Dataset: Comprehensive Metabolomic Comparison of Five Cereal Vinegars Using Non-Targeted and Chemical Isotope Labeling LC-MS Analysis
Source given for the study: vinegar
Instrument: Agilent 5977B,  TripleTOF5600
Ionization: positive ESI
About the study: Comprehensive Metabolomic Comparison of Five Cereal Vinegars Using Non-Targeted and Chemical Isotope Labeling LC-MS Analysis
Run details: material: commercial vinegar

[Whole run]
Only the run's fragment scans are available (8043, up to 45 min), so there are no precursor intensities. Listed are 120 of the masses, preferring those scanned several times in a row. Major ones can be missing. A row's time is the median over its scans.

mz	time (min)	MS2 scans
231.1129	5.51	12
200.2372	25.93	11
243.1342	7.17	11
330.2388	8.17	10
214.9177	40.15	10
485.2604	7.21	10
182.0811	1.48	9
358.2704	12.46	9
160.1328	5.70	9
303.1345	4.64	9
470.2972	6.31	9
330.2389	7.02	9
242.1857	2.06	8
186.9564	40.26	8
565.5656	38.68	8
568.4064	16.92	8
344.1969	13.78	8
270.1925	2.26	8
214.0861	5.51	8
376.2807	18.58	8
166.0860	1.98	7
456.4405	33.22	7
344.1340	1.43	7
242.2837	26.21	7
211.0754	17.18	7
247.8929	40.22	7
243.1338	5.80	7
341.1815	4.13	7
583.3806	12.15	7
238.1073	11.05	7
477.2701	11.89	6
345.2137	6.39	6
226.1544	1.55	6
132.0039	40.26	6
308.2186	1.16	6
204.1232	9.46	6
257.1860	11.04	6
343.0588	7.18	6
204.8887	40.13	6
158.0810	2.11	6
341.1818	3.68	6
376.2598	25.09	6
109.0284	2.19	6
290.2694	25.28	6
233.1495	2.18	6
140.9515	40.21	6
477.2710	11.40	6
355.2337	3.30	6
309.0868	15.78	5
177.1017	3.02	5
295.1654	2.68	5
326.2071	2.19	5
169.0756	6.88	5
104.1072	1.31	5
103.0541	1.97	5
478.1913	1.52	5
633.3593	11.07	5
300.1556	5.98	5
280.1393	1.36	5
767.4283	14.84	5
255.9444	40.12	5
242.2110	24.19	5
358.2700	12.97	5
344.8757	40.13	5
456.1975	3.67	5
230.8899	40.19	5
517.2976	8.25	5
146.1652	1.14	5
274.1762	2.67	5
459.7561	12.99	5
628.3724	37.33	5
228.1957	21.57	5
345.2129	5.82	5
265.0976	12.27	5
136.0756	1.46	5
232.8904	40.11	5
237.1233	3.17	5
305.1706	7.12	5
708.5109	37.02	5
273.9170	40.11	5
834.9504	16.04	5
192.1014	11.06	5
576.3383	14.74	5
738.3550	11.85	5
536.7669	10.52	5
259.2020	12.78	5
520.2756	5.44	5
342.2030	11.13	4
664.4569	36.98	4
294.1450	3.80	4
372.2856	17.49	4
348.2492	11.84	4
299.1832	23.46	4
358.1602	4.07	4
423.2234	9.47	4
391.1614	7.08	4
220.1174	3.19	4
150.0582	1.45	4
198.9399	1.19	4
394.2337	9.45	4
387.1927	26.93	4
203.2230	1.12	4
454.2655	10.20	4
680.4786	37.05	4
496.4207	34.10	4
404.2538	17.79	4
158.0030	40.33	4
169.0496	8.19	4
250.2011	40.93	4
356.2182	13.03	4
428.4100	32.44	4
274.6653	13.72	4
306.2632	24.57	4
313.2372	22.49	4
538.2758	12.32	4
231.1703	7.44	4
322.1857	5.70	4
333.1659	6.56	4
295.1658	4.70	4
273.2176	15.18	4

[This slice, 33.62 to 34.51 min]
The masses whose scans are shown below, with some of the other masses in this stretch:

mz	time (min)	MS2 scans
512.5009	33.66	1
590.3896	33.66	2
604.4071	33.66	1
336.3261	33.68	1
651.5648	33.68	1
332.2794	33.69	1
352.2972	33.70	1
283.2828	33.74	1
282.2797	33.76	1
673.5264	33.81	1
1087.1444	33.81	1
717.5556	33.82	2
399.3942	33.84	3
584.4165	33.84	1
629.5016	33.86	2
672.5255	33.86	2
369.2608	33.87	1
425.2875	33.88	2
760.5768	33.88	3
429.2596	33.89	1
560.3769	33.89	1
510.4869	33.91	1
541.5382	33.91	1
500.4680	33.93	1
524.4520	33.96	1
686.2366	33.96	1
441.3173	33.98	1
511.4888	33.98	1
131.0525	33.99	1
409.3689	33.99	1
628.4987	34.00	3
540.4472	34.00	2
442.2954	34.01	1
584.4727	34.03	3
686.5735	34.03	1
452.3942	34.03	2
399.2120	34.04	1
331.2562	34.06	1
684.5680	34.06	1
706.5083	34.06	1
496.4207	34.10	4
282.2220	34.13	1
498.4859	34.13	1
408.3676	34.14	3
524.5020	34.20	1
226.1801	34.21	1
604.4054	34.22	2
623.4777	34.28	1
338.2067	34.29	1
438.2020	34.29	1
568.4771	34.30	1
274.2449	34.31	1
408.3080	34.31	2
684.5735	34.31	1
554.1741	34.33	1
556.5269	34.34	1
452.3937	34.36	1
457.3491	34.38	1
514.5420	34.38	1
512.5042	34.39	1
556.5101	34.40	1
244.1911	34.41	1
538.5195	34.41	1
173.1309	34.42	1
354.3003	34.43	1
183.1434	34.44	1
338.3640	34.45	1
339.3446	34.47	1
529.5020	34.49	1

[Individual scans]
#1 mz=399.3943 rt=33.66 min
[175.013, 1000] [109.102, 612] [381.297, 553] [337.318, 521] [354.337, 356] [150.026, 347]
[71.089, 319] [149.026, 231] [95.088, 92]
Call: Mass differences fit C2H7N to 354.337. Fragments with one fitting formula: 109.102 C8H13+.

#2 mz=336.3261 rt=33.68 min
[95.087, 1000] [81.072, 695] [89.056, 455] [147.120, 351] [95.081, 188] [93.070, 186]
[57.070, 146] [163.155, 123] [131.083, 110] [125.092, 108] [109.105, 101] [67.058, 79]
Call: Tentative composition C22H42NO+. This spectrum alone may not be enough to confirm it.

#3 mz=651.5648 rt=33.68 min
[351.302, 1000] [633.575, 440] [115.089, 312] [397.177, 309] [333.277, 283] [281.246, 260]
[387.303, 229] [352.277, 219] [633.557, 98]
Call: Tentative composition C39H75N2O5+. This scan alone may not settle the call.

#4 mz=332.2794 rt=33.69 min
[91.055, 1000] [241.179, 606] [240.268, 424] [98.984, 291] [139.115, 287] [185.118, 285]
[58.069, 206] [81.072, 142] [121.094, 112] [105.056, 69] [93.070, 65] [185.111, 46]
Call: Ion formula C18H38NO4+; adduct and structure open.

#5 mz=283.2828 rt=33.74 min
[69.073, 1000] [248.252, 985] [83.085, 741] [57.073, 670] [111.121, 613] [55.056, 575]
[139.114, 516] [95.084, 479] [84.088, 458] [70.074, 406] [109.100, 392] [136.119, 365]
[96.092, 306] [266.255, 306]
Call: Tentative composition C18H36NO+. The selected precursor is its M+1 isotope peak.

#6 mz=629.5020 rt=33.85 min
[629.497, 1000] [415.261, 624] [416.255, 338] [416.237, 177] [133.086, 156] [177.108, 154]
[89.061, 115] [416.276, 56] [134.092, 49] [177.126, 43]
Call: Tentative composition C32H70NO10+. The selected precursor is its M+1 isotope peak.

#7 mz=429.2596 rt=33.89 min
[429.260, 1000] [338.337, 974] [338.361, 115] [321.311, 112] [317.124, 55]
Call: Tentative composition C24H38NaO5+. This scan alone may not settle the call.

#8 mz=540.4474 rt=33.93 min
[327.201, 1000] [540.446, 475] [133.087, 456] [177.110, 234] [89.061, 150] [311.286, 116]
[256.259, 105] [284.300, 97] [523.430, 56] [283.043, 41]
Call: Tentative composition C28H62NO8+. This scan alone may not settle the call.

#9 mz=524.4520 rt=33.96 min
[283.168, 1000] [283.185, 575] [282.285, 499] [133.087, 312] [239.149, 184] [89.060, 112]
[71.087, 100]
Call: Tentative composition C28H62NO7+. This scan alone may not settle the call.

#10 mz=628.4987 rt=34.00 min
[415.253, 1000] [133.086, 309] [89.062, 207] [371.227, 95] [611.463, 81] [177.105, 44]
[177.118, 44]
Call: Ion C32H70NO10+, likely [M+NH4]+ of C32H66O10; structure open. This scan alone may not settle the call.
Assigned peaks: m/z 133.086 C6H13O3+ | m/z 371.227 C16H35O9+ | m/z 415.253 C18H39O10+
Candidates for C32H66O10 [M+NH4]+, with the chance of each: CCCCCCCCCCCCCCOCCOCCOCCOCCOCCOCCOCCOCCOCCO: 31% | CCCCCCCCCCCCC(C)OCCOCCOCCOCCOCCOCCOCCOCCOCCO (in silico): 3% | other: 66%

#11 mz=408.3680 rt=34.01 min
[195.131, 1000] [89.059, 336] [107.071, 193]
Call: Tentative composition C22H50NO5+. Some main peaks are unassigned, so the spectrum may be mixed.

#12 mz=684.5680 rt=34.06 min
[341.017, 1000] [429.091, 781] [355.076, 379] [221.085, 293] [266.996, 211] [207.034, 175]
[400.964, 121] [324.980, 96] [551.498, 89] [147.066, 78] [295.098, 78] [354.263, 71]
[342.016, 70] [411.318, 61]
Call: Reads as siloxane background ion.

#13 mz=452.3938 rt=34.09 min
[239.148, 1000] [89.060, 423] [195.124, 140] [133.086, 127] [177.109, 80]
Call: Tentative composition C24H54NO6+. This scan alone may not settle the call.

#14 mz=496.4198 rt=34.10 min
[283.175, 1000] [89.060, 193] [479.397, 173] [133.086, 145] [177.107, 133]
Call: Ion C26H58NO7+, likely [M+NH4]+ of C26H54O7; structure open. Likely class: Organooxygen compounds.
Assigned peaks: m/z 283.175 C12H27O7+ | m/z 479.397 C26H55O7+

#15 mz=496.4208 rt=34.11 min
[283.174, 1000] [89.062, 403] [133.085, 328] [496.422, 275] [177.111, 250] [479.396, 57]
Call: Ion C26H58NO7+, likely [M+NH4]+ of C26H54O7; structure open.
Assigned peaks: m/z 283.174 C12H27O7+ | m/z 479.396 C26H55O7+ | m/z 496.422 C26H58NO7+ (precursor)

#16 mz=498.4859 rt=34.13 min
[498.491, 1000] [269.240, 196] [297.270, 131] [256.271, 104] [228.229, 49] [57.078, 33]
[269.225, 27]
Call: Tentative composition C31H64NO3+. This scan alone may not settle the call.

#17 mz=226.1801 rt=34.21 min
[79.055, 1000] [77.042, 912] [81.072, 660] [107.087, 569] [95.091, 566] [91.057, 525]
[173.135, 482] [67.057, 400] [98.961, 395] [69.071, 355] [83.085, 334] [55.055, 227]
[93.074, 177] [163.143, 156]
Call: Tentative composition C13H24NO2+. Some main peaks are unassigned, so the spectrum may be mixed.

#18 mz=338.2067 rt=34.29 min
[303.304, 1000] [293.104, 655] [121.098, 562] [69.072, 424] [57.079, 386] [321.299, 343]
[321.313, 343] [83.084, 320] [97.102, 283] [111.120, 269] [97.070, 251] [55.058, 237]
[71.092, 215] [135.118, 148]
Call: Fragments with one fitting formula: 97.102 C7H13+.

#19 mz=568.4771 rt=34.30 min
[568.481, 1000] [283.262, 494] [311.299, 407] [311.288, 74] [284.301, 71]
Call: Tentative composition C30H66NO8+. This spectrum alone may not be enough to confirm it.

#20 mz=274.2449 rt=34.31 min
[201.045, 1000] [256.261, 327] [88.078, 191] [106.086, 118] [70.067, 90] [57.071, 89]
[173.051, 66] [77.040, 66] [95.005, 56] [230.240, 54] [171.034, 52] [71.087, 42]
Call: Fragments with one fitting formula: 57.071 C4H9+.

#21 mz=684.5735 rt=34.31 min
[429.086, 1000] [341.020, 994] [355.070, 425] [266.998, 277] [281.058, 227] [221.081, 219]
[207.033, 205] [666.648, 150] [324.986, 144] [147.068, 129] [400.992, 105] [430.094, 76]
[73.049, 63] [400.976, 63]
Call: Reads as siloxane background ion.

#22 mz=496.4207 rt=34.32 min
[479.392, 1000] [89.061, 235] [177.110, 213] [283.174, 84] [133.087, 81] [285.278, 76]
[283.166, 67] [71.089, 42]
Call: Tentative composition C26H58NO7+. This spectrum alone may not be enough to confirm it.

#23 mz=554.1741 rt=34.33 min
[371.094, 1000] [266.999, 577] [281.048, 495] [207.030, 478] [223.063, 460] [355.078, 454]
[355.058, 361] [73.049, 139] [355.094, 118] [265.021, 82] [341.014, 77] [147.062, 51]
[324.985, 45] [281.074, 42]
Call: Reads as siloxane background ion.

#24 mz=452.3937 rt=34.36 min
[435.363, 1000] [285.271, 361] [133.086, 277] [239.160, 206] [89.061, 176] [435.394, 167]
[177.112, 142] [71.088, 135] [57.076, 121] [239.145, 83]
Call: Tentative composition C24H54NO6+. This spectrum alone may not be enough to confirm it.

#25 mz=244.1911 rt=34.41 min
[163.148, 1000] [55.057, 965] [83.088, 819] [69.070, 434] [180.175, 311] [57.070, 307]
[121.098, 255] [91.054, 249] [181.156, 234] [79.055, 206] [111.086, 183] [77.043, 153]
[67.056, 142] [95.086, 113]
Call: Ion formula C13H26NO3+; adduct and structure open. This scan alone may not settle the call.

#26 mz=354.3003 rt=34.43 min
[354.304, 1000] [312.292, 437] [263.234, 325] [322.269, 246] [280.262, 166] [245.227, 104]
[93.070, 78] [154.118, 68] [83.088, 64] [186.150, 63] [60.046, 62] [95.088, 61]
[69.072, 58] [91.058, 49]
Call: Mass differences fit C2H2O to 312.292. Fragments with one fitting formula: 93.070 C7H9+.

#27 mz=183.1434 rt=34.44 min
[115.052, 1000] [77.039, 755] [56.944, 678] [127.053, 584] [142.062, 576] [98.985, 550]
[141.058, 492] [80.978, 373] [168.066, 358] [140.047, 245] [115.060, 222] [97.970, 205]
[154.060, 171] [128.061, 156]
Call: Unassigned.

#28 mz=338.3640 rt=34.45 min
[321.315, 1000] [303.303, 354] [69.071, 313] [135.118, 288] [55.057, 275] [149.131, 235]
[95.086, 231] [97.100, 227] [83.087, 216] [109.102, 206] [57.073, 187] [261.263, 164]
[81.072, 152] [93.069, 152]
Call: Fragments with one fitting formula: 109.102 C8H13+, 95.086 C7H11+, 69.071 C5H9+.

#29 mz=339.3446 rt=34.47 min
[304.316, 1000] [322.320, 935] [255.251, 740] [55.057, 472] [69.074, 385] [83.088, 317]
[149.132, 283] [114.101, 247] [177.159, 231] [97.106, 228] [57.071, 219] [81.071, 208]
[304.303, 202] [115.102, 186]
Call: Tentative composition C22H44NO+. The selected precursor is its M+1 isotope peak.

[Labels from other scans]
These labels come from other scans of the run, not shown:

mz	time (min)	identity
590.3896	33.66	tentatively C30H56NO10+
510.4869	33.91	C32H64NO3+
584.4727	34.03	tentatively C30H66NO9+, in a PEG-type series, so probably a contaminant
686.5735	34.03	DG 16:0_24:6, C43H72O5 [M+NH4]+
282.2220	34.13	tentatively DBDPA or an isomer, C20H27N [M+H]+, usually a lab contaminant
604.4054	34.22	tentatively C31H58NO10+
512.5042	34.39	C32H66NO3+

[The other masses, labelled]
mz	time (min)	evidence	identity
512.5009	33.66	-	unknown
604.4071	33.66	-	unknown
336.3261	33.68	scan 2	tentatively C22H42NO+
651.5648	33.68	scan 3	tentatively C39H75N2O5+
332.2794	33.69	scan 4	probably C18H38NO4+
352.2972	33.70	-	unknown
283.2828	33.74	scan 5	perhaps an isotope peak of C18H36NO+
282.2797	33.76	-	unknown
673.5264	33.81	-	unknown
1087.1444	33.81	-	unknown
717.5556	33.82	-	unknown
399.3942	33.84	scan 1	unknown
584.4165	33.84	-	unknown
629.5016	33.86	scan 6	perhaps an isotope peak of C32H70NO10+
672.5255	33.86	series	probably an ethoxylated polymer, in a series 44.026 Da apart in neutral mass
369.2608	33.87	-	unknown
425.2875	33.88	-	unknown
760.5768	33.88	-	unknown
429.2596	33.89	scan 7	tentatively C24H38NaO5+
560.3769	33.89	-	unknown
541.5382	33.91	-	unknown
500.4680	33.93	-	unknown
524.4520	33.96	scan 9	tentatively C28H62NO7+
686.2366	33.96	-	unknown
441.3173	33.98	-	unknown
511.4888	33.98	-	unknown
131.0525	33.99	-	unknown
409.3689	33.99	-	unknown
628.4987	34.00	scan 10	probably C32H66O10 [M+NH4]+, in a PEG-type series, so probably a contaminant
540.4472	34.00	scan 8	tentatively C28H62NO8+, in a PEG-type series, so probably a contaminant
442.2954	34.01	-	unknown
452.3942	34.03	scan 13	tentatively C24H54NO6+, in a PEG-type series, so probably a contaminant
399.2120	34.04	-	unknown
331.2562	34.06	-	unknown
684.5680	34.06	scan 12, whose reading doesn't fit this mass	unknown
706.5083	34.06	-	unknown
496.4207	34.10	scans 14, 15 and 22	probably C26H54O7 [M+NH4]+, in a PEG-type series, so probably a contaminant
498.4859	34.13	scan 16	tentatively C31H64NO3+
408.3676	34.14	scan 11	tentatively C22H50NO5+ (the spectrum may be mixed), in a PEG-type series, so probably a contaminant
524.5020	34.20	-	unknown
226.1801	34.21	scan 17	tentatively C13H24NO2+ (the spectrum may be mixed)
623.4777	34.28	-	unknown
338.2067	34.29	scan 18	unknown
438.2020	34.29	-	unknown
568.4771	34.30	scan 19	tentatively C30H66NO8+
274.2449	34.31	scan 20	unknown
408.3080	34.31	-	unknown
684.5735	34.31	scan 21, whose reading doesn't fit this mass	unknown
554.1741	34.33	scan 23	probably a siloxane background ion
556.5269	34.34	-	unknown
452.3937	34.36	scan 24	tentatively C24H54NO6+, in a PEG-type series, so probably a contaminant
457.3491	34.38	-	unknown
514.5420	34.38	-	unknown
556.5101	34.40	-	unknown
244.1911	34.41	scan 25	probably C13H26NO3+
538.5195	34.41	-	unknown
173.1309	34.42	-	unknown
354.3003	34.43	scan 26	unknown
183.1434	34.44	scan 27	unknown
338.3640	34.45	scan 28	unknown
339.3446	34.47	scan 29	perhaps an isotope peak of C22H44NO+
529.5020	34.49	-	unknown